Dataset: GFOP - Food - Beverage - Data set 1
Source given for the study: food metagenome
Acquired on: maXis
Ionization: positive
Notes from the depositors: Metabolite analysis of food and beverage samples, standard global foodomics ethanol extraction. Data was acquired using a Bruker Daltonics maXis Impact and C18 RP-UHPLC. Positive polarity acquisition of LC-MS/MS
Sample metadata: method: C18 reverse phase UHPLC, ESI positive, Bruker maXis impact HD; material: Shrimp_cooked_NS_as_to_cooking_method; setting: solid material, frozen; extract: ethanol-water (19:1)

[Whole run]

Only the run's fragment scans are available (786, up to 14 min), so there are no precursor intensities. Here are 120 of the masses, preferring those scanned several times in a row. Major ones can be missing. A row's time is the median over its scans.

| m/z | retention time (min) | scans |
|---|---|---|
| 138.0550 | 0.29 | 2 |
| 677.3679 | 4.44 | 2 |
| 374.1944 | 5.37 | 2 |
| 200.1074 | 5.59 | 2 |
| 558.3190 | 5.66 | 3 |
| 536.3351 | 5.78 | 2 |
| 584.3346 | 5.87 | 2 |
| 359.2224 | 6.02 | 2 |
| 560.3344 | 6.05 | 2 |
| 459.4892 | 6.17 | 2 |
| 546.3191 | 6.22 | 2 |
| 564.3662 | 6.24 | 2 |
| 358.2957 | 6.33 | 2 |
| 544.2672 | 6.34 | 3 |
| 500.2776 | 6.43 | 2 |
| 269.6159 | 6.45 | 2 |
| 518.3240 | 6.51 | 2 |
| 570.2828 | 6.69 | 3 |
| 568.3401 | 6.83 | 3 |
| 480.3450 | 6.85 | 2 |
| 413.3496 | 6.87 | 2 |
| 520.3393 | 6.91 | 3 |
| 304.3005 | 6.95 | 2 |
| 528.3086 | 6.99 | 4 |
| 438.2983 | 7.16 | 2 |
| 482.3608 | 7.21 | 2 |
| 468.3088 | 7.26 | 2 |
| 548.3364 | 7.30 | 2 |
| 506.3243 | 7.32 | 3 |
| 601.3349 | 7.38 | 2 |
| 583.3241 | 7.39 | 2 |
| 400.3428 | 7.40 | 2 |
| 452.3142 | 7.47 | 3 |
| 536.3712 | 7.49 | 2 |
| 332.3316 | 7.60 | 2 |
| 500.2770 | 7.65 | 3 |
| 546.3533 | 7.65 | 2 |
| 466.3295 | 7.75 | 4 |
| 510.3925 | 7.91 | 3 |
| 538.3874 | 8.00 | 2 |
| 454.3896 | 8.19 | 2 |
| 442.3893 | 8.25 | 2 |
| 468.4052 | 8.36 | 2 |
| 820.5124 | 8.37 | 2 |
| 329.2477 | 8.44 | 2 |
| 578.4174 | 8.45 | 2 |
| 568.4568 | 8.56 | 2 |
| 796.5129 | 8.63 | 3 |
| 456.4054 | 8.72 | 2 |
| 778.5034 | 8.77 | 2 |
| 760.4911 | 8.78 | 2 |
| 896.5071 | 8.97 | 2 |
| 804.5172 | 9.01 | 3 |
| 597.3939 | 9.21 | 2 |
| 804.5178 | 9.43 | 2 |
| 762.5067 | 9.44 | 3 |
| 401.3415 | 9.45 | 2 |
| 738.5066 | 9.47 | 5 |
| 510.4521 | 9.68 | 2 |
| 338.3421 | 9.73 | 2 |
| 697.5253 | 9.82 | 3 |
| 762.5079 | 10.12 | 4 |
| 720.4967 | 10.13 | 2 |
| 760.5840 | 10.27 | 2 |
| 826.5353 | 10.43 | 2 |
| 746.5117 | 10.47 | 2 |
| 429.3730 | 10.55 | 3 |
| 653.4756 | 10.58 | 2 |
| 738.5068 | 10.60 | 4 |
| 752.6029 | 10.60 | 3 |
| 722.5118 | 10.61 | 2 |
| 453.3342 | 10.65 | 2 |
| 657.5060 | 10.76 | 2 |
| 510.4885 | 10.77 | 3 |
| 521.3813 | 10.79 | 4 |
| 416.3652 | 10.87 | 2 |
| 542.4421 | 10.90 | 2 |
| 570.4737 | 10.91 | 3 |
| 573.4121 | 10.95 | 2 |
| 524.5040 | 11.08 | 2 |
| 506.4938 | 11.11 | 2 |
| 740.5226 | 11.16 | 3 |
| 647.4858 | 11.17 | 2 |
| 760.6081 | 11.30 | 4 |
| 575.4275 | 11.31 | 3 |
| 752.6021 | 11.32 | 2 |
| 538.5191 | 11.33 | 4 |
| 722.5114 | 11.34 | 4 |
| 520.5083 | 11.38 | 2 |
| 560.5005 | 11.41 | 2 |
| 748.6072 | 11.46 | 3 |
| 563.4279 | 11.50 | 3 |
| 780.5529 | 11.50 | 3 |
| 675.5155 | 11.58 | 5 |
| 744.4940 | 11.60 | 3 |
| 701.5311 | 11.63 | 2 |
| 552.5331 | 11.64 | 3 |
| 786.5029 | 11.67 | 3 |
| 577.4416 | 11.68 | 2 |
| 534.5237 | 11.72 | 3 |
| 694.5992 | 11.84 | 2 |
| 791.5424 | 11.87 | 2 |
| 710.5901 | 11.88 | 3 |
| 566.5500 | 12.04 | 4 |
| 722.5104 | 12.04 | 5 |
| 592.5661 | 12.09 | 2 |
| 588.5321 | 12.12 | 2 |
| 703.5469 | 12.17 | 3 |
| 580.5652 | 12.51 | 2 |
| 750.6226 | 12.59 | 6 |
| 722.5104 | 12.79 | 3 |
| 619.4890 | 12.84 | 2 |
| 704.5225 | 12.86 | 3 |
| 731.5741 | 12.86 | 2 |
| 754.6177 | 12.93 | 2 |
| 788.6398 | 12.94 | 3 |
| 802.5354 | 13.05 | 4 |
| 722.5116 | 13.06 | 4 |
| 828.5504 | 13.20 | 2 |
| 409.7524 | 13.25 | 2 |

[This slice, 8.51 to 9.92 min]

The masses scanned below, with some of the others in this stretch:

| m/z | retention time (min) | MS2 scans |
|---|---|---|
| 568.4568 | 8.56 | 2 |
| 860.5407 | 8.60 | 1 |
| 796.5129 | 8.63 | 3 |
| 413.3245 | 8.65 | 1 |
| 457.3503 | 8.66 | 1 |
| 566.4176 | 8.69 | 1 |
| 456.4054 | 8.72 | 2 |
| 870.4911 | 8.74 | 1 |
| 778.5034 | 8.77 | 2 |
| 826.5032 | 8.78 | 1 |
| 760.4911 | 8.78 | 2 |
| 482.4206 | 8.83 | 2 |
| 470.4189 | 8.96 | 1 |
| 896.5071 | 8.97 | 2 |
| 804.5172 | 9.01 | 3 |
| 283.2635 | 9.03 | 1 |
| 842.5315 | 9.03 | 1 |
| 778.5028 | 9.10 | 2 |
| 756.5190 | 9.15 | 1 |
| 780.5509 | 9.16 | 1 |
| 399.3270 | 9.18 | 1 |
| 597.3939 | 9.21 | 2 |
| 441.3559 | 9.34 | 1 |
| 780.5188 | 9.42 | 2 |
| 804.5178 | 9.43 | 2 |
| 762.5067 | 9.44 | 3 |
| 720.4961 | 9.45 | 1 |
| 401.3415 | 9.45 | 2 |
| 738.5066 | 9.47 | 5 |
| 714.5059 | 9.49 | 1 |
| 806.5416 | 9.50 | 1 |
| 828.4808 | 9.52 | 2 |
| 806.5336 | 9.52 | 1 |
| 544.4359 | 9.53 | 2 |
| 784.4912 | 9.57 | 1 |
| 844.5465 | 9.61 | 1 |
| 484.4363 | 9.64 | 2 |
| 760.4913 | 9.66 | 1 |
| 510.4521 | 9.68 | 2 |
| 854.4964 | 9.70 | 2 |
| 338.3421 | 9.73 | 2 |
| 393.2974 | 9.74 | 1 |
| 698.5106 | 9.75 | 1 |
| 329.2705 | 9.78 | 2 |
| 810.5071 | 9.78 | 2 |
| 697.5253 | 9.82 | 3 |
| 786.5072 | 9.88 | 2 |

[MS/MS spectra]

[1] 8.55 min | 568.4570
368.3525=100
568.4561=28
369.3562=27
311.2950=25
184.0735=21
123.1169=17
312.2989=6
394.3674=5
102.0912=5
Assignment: C33H62NO6+; most likely C33H61NO6 as [M+H]+. No structure assigned. Confidence 0.84.
Ranked candidates for C33H61NO6 [M+H]+:
CCCCCCCCCCCCCCCCCC(=O)OCCN1C(C)(C)CC(OC(=O)CCC(=O)O)CC1(C)C (in silico) (21%)
none of these (79%)
Peak assignments:
102.0912 C5H12NO+
123.1169 C9H15+
311.2950 C20H39O2+
368.3525 C23H46NO2+
568.4561 C33H62NO6+ (precursor)

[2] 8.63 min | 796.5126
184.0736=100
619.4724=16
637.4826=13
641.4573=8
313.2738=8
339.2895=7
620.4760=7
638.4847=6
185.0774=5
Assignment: Composition C43H75NO10P+; not identified further. Confidence 0.92. Class: Glycerophospholipids.
Peak assignments:
313.2738 C19H37O3+
339.2895 C21H39O3+
641.4573 C36H66O7P+

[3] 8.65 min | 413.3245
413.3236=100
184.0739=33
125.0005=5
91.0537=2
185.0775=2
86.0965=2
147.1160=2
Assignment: By mass alone: 86.0965 C5H12N+. Tentative formulas, best first: C22H46NaO5+, score 0.11. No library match.

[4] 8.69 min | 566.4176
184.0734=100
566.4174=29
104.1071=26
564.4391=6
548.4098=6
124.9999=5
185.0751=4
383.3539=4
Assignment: lysophosphatidylcholine; LPC 21:0; C29H60NO7P; [M+H]+.
Peak assignments:
104.1071 C5H14NO+
124.9999 C2H6O4P+
383.3539 C24H47O3+
548.4098 C29H59NO6P+ (loss of H2O)
566.4174 C29H61NO7P+ (precursor)

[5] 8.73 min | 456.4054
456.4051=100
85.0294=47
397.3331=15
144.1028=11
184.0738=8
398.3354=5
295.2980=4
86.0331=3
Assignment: Lipid: CAR 20:0 (C27H53NO4, [M+H]+).
Peak assignments:
85.0294 C4H5O2+
144.1028 C7H14NO2+
397.3331 C24H45O4+ (loss of C3H9N)
456.4051 C27H54NO4+ (precursor)

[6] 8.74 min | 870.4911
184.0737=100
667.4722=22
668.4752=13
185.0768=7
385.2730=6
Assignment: Ion formula probably C48H73NO11P+. Confidence 0.65. Class: Glycerophospholipids.
Peak assignments:
385.2730 C18H42O6P+

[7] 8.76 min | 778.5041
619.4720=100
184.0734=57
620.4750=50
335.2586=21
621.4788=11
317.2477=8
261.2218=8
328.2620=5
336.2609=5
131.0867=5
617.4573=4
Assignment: C43H73NO9P+; most likely C43H72NO9P as [M+H]+. No structure assigned. Confidence 0.72.
Peak assignments:
131.0867 C10H11+
261.2218 C18H29O+
317.2477 C21H33O2+
335.2586 C21H35O3+

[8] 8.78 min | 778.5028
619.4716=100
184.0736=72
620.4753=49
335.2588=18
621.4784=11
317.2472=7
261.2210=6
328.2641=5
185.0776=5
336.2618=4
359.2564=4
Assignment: C43H73NO9P+; most likely C43H72NO9P as [M+H]+. No structure assigned. Confidence 0.72.
Peak assignments:
261.2210 C18H29O+
317.2472 C21H33O2+
328.2641 C22H34NO+
335.2588 C21H35O3+

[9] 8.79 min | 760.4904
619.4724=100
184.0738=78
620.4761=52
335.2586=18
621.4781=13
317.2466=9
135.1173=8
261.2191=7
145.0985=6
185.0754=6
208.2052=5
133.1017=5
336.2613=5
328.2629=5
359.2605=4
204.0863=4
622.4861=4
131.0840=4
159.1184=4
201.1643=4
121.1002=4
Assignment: Comes out with scan 7, and together they fit one molecule, C43H72NO9P, as [M+H]+ there and [M+H-H2O]+ here. So this ion is probably C43H71NO8P+.

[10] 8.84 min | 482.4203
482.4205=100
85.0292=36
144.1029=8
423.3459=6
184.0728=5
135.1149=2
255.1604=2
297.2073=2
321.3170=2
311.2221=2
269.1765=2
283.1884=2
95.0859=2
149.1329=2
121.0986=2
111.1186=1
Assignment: Level 3: CAR 22:1 | C29H55NO4 | [M+H]+.
Peak assignments:
85.0292 C4H5O2+
95.0859 C7H11+
144.1029 C7H14NO2+
149.1329 C11H17+
255.1604 C14H23O4+
297.2073 C17H29O4+
311.2221 C18H31O4+
321.3170 C22H41O+
482.4205 C29H56NO4+ (precursor)

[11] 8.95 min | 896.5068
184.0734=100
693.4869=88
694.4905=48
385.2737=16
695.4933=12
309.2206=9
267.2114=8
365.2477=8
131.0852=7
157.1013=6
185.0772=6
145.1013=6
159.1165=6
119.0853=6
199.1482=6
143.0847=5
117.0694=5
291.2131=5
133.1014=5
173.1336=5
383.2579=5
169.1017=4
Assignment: By mass alone: 157.1013 C12H13+, 145.1013 C11H13+, 119.0853 C9H11+. No confident formula. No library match.

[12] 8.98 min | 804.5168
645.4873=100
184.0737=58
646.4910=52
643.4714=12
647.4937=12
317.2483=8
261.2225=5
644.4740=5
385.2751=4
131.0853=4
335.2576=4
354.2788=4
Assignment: Ion formula probably C45H75NO9P+. Confidence 0.58.
Peak assignments:
131.0853 C10H11+
261.2225 C18H29O+
317.2483 C21H33O2+
385.2751 C25H37O3+

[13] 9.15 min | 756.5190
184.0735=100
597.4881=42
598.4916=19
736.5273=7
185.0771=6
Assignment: A weak lead: PE 36:4;O, C41H74NO9P, [M+H]+. Confidence 0.60.

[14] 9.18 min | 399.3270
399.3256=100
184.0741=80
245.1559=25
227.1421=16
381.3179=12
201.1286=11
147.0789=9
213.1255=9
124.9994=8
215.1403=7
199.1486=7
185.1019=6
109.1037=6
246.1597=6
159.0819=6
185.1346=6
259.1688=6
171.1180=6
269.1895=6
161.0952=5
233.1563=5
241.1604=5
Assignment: Mass differences fit H2O to 381.3179. No confident formula. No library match.

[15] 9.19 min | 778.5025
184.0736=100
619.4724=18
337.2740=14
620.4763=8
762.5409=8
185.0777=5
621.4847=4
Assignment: Appears at about the same time as scan 13, and together they fit one molecule, C41H74NO9P, as [M+H]+ there and [M+Na]+ here. Going by this scan only: Ion formula probably C43H73NO9P+. Confidence 0.72.
Peak assignments:
337.2740 C21H37O3+

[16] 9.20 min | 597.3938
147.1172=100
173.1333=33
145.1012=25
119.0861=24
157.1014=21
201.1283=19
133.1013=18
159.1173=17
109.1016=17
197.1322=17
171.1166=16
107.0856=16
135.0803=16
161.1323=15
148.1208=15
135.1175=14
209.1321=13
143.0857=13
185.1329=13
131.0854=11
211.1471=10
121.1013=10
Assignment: Composition C40H53O4+; not identified further. Confidence 1.00. Class: Prenol lipids.
Peak assignments:
107.0856 C8H11+
109.1016 C8H13+
119.0861 C9H11+
121.1013 C9H13+
131.0854 C10H11+
133.1013 C10H13+
135.0803 C9H11O+
135.1175 C10H15+
143.0857 C11H11+
145.1012 C11H13+
147.1172 C11H15+
157.1014 C12H13+
159.1173 C12H15+
161.1323 C12H17+
171.1166 C13H15+
173.1333 C13H17+
185.1329 C14H17+
197.1322 C15H17+
201.1283 C14H17O+
209.1321 C16H17+

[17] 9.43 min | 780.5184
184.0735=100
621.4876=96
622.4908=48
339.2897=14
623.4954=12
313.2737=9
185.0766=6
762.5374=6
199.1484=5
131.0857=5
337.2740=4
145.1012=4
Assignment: Likely the lipid PE 38:6;O (C43H74NO9P, [M+H]+). Confidence 0.76.
Peak assignments:
131.0857 C10H11+
145.1012 C11H13+
199.1484 C15H19+
313.2737 C19H37O3+
337.2740 C21H37O3+
339.2897 C21H39O3+

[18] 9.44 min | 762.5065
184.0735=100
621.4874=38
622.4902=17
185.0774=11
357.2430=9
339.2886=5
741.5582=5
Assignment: Comes out with scan 17, and together they fit one molecule, C43H74NO9P, as [M+H]+ there and [M+H-H2O]+ here. So this ion is probably C43H73NO8P+.
Peak assignments:
357.2430 C23H33O3+

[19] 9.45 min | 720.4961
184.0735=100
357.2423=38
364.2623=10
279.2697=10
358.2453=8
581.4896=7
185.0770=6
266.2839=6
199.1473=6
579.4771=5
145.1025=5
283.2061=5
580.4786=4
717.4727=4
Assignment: Ion formula probably C41H71NO7P+. Confidence 0.66. Class: Glycerophospholipids.
Peak assignments:
145.1025 C11H13+
266.2839 C18H36N+
279.2697 C19H35O+
283.2061 C20H27O+
357.2423 C23H33O3+
364.2623 C18H39NO4P+

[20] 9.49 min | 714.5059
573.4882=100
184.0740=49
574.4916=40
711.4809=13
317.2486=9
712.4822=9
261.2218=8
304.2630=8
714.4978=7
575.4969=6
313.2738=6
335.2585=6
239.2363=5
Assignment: Composition C39H73NO8P+; not identified further. Confidence 1.00. Class: Glycerophospholipids.
Peak assignments:
261.2218 C18H29O+
313.2738 C19H37O3+
317.2486 C21H33O2+
335.2585 C21H35O3+
573.4882 C37H65O4+

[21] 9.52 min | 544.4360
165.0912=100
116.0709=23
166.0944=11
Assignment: Composition C34H58NO4+; not identified further. Confidence 0.95. Class: Prenol lipids.
Peak assignments:
116.0709 C5H10NO2+
165.0912 C10H13O2+

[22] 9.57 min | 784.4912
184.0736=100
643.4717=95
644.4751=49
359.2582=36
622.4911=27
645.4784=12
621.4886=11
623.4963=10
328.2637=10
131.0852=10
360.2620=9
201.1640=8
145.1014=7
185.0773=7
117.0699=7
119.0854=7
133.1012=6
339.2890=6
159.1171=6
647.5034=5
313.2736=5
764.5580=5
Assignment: Composition C45H71NO8P+; not identified further. Confidence 0.95. Class: Glycerophospholipids.
Peak assignments:
117.0699 C9H9+
119.0854 C9H11+
131.0852 C10H11+
133.1012 C10H13+
145.1014 C11H13+
159.1171 C12H15+
201.1640 C15H21+
313.2736 C19H37O3+
328.2637 C22H34NO+
359.2582 C23H35O3+
621.4886 C41H65O4+
647.5034 C43H67O4+

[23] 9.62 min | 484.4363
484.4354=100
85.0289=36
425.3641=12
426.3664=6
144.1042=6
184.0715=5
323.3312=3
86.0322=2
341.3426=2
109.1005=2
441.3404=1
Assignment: Composition C29H58NO4+; not identified further. Confidence 1.00. Class: Fatty Acyls.
Peak assignments:
85.0289 C4H5O2+
109.1005 C8H13+
323.3312 C22H43O+
341.3426 C22H45O2+
425.3641 C26H49O4+ (loss of C3H9N)
484.4354 C29H58NO4+ (precursor)

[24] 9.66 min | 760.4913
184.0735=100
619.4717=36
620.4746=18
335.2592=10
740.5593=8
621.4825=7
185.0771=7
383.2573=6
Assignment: Composition C43H71NO8P+; not identified further. Confidence 0.99. Class: Glycerophospholipids.
Peak assignments:
335.2592 C21H35O3+
383.2573 C18H40O6P+

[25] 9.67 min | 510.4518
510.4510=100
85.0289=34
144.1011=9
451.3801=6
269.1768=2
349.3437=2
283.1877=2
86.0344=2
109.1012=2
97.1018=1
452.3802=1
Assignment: [M+H]+ of CAR 24:1, C31H59NO4 (rule-based lipid annotation).
Peak assignments:
85.0289 C4H5O2+
97.1018 C7H13+
109.1012 C8H13+
451.3801 C28H51O4+ (loss of C3H9N)
510.4510 C31H60NO4+ (precursor)

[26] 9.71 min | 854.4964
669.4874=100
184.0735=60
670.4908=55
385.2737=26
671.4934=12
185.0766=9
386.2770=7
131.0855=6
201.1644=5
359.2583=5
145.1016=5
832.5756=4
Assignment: PS 42:11, C48H72NO10P, [M+H]+; phosphatidylserine by its class-specific fragments.
Peak assignments:
131.0855 C10H11+
145.1016 C11H13+
201.1644 C15H21+
359.2583 C23H35O3+

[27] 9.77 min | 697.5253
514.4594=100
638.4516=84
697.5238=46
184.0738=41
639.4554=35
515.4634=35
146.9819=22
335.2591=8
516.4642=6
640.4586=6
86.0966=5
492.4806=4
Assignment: C37H75N2NaO6P+; most likely C37H75N2O6P as [M+Na]+. No structure assigned. Confidence 0.98. Class: Sphingolipids.
Peak assignments:
86.0966 C5H12N+
146.9819 C2H5NaO4P+
514.4594 C32H61NNaO2+
638.4516 C34H66NNaO6P+ (loss of C3H9N)
697.5238 C37H75N2NaO6P+ (precursor)

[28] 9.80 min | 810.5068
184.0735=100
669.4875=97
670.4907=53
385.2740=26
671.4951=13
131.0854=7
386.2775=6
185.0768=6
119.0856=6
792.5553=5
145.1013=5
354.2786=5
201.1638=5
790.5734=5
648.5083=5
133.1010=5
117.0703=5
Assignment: Composition C47H73NO8P+; not identified further. Confidence 0.97. Class: Glycerophospholipids.
Peak assignments:
117.0703 C9H9+
119.0856 C9H11+
131.0854 C10H11+
133.1010 C10H13+
145.1013 C11H13+
201.1638 C15H21+
354.2786 C17H41NO4P+
385.2740 C25H37O3+

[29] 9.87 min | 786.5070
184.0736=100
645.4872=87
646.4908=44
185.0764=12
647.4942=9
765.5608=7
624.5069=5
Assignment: Ion formula probably C43H74NNaO8P+. Confidence 0.89. Class: Glycerophospholipids. This ion alone may not settle the call.

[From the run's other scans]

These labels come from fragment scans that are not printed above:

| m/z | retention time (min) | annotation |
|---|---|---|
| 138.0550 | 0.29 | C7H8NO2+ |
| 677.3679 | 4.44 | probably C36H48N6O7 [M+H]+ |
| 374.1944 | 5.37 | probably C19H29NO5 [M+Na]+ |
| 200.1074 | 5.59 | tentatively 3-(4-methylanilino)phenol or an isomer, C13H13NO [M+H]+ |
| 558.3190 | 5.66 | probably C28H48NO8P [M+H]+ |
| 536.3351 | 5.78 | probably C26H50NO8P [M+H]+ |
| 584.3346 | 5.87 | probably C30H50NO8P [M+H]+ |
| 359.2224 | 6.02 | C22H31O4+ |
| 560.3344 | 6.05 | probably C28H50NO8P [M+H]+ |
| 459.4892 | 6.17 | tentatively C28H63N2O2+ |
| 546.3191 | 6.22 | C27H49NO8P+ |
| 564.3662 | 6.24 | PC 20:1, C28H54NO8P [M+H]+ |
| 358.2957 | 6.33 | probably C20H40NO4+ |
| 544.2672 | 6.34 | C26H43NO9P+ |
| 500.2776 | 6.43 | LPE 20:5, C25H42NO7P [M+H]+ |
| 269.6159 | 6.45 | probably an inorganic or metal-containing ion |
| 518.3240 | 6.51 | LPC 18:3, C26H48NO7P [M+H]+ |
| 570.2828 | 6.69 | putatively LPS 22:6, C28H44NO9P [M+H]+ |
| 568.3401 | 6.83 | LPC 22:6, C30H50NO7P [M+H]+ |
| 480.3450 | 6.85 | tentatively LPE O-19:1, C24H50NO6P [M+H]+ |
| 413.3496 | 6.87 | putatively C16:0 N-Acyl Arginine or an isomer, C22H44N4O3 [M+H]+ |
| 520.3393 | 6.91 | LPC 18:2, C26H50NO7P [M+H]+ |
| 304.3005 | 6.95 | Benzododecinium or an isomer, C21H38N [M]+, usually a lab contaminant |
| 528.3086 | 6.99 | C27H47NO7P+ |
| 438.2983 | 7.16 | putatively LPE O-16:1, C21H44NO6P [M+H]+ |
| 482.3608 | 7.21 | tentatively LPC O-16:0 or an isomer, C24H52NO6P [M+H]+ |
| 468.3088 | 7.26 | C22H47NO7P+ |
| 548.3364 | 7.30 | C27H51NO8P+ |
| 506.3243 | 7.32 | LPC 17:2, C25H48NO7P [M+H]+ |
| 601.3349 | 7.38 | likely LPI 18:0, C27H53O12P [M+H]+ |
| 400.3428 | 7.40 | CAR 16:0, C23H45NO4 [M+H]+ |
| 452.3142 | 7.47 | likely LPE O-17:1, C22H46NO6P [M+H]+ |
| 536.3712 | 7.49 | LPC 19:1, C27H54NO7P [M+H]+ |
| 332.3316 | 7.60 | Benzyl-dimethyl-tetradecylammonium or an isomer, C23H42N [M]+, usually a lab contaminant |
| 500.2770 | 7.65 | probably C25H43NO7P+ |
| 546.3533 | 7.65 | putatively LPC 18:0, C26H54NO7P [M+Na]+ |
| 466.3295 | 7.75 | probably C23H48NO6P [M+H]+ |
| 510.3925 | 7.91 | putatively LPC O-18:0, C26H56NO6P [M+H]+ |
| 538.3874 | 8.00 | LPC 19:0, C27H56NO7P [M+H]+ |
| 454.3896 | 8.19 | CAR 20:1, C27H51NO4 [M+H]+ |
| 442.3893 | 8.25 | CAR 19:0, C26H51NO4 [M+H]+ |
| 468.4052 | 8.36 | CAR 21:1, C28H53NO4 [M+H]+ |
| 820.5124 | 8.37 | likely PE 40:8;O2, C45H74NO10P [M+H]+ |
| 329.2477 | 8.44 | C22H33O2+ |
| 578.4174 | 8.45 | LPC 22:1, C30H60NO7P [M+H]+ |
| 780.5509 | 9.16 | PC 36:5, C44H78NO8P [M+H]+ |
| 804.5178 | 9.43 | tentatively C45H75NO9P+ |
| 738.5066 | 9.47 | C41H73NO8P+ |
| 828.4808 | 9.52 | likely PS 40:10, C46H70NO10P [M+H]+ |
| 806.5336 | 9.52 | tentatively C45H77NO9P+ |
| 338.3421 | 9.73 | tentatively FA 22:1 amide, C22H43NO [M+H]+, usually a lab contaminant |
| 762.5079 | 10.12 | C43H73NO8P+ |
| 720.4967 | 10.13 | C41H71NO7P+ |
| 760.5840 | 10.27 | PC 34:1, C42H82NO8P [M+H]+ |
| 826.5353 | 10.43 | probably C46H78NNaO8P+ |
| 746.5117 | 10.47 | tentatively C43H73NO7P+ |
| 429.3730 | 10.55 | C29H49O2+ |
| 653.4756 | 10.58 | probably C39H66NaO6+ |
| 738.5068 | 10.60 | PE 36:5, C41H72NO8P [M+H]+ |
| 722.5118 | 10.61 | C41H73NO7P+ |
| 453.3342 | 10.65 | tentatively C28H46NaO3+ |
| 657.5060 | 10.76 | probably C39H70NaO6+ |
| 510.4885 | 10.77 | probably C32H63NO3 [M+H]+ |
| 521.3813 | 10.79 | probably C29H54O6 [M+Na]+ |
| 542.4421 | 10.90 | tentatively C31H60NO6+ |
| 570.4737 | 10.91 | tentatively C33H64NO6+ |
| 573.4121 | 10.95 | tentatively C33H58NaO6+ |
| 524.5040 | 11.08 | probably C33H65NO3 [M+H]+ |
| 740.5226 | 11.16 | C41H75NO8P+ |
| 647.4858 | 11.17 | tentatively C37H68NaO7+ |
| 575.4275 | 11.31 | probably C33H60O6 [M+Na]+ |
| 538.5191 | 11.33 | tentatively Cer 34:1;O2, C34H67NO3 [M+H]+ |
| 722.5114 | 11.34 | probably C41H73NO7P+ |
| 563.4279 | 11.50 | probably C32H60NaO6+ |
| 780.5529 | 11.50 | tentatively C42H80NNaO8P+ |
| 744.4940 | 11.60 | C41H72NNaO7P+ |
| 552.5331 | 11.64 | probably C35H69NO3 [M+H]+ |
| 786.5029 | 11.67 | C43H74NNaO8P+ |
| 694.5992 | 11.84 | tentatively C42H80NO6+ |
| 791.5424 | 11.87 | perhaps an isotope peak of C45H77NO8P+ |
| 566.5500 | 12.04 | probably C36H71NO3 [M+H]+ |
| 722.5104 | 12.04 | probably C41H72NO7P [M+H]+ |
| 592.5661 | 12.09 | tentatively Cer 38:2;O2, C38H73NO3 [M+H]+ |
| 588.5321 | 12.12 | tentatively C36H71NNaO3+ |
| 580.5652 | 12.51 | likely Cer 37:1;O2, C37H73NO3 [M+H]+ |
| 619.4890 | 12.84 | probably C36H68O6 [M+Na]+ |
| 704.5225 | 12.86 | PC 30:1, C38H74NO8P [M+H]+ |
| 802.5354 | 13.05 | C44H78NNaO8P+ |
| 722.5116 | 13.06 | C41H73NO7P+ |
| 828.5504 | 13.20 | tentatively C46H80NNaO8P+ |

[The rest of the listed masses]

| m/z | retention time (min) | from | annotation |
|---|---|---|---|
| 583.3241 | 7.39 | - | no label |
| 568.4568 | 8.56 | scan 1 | probably C33H61NO6 [M+H]+ |
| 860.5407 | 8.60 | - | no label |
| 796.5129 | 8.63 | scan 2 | C43H75NO10P+ |
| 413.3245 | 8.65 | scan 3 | no label |
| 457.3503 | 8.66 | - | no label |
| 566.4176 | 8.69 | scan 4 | LPC 21:0, C29H60NO7P [M+H]+ |
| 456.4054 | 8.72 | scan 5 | CAR 20:0, C27H53NO4 [M+H]+ |
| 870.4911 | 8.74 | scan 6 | tentatively C48H73NO11P+ |
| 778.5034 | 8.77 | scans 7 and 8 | probably C43H72NO9P [M+H]+ |
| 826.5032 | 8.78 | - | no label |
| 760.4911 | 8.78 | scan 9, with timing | probably [M+H-H2O]+ of the molecule that gives 778.5034 (C43H72NO9P) |
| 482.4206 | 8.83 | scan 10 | CAR 22:1, C29H55NO4 [M+H]+ |
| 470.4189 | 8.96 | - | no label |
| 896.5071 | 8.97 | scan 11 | no label |
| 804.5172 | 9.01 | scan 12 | tentatively C45H75NO9P+ |
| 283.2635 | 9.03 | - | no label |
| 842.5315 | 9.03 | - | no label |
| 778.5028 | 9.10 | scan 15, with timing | tentatively C43H73NO9P+, though it may just be [M+Na]+ of the molecule that gives 756.5190 (tentatively PE 36:4;O) |
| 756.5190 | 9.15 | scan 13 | tentatively PE 36:4;O, C41H74NO9P [M+H]+ |
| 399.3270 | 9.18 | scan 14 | no label |
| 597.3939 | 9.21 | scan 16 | C40H53O4+ |
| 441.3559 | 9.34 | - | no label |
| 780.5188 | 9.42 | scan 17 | likely PE 38:6;O, C43H74NO9P [M+H]+ |
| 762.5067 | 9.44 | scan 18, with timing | probably [M+H-H2O]+ of the molecule that gives 780.5188 (likely PE 38:6;O) |
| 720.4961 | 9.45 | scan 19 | tentatively C41H71NO7P+ |
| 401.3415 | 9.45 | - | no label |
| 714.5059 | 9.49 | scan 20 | C39H73NO8P+ |
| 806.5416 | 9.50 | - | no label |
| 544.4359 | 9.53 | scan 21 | C34H58NO4+ |
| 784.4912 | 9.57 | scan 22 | C45H71NO8P+ |
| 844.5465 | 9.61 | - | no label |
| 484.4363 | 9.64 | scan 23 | C29H58NO4+ |
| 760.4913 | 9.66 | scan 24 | C43H71NO8P+ |
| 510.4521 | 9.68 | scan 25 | CAR 24:1, C31H59NO4 [M+H]+ |
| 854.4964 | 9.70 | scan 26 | PS 42:11, C48H72NO10P [M+H]+ |
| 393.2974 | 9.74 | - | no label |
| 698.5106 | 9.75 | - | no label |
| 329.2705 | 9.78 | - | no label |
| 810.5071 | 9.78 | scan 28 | C47H73NO8P+ |
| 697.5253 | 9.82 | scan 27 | probably C37H75N2O6P [M+Na]+ |
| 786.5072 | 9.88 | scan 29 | tentatively C43H74NNaO8P+ |
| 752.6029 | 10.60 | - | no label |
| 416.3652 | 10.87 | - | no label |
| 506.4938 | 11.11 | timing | probably [M+H-H2O]+ of the molecule that gives 524.5040 (C33H65NO3) |
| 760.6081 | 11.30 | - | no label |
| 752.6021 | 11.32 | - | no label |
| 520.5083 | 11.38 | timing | probably [M+H-H2O]+ of the molecule that gives 538.5191 (tentatively Cer 34:1;O2) |
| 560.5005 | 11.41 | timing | probably [M+Na]+ of the molecule that gives 538.5191 (tentatively Cer 34:1;O2) |
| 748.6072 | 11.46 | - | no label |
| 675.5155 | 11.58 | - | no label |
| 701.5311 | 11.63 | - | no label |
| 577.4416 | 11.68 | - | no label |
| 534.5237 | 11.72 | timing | probably [M+H-H2O]+ of the molecule that gives 552.5331 (C35H69NO3) |
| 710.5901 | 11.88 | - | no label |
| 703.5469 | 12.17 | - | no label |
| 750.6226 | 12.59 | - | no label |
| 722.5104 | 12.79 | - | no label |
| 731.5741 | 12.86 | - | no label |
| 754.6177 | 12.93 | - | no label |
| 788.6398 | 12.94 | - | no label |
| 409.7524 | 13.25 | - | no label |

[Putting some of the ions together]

- At 8.77 min, 2 masses probably come from one molecule, C43H72NO9P: 778.5034 [M+H]+ and 760.4911 [M+H-H2O]+.
- At 9.42 min, 2 masses probably come from one molecule, likely PE 38:6;O (C43H74NO9P): 780.5188 [M+H]+ and 762.5067 [M+H-H2O]+.
- At 11.08 min, 2 masses probably come from one molecule, C33H65NO3: 524.5040 [M+H]+ and 506.4938 [M+H-H2O]+.
- At 11.33 min, 3 masses probably come from one molecule, tentatively Cer 34:1;O2 (C34H67NO3): 538.5191 [M+H]+, 560.5005 [M+Na]+ and 520.5083 [M+H-H2O]+.
- At 11.64 min, 2 masses probably come from one molecule, C35H69NO3: 552.5331 [M+H]+ and 534.5237 [M+H-H2O]+.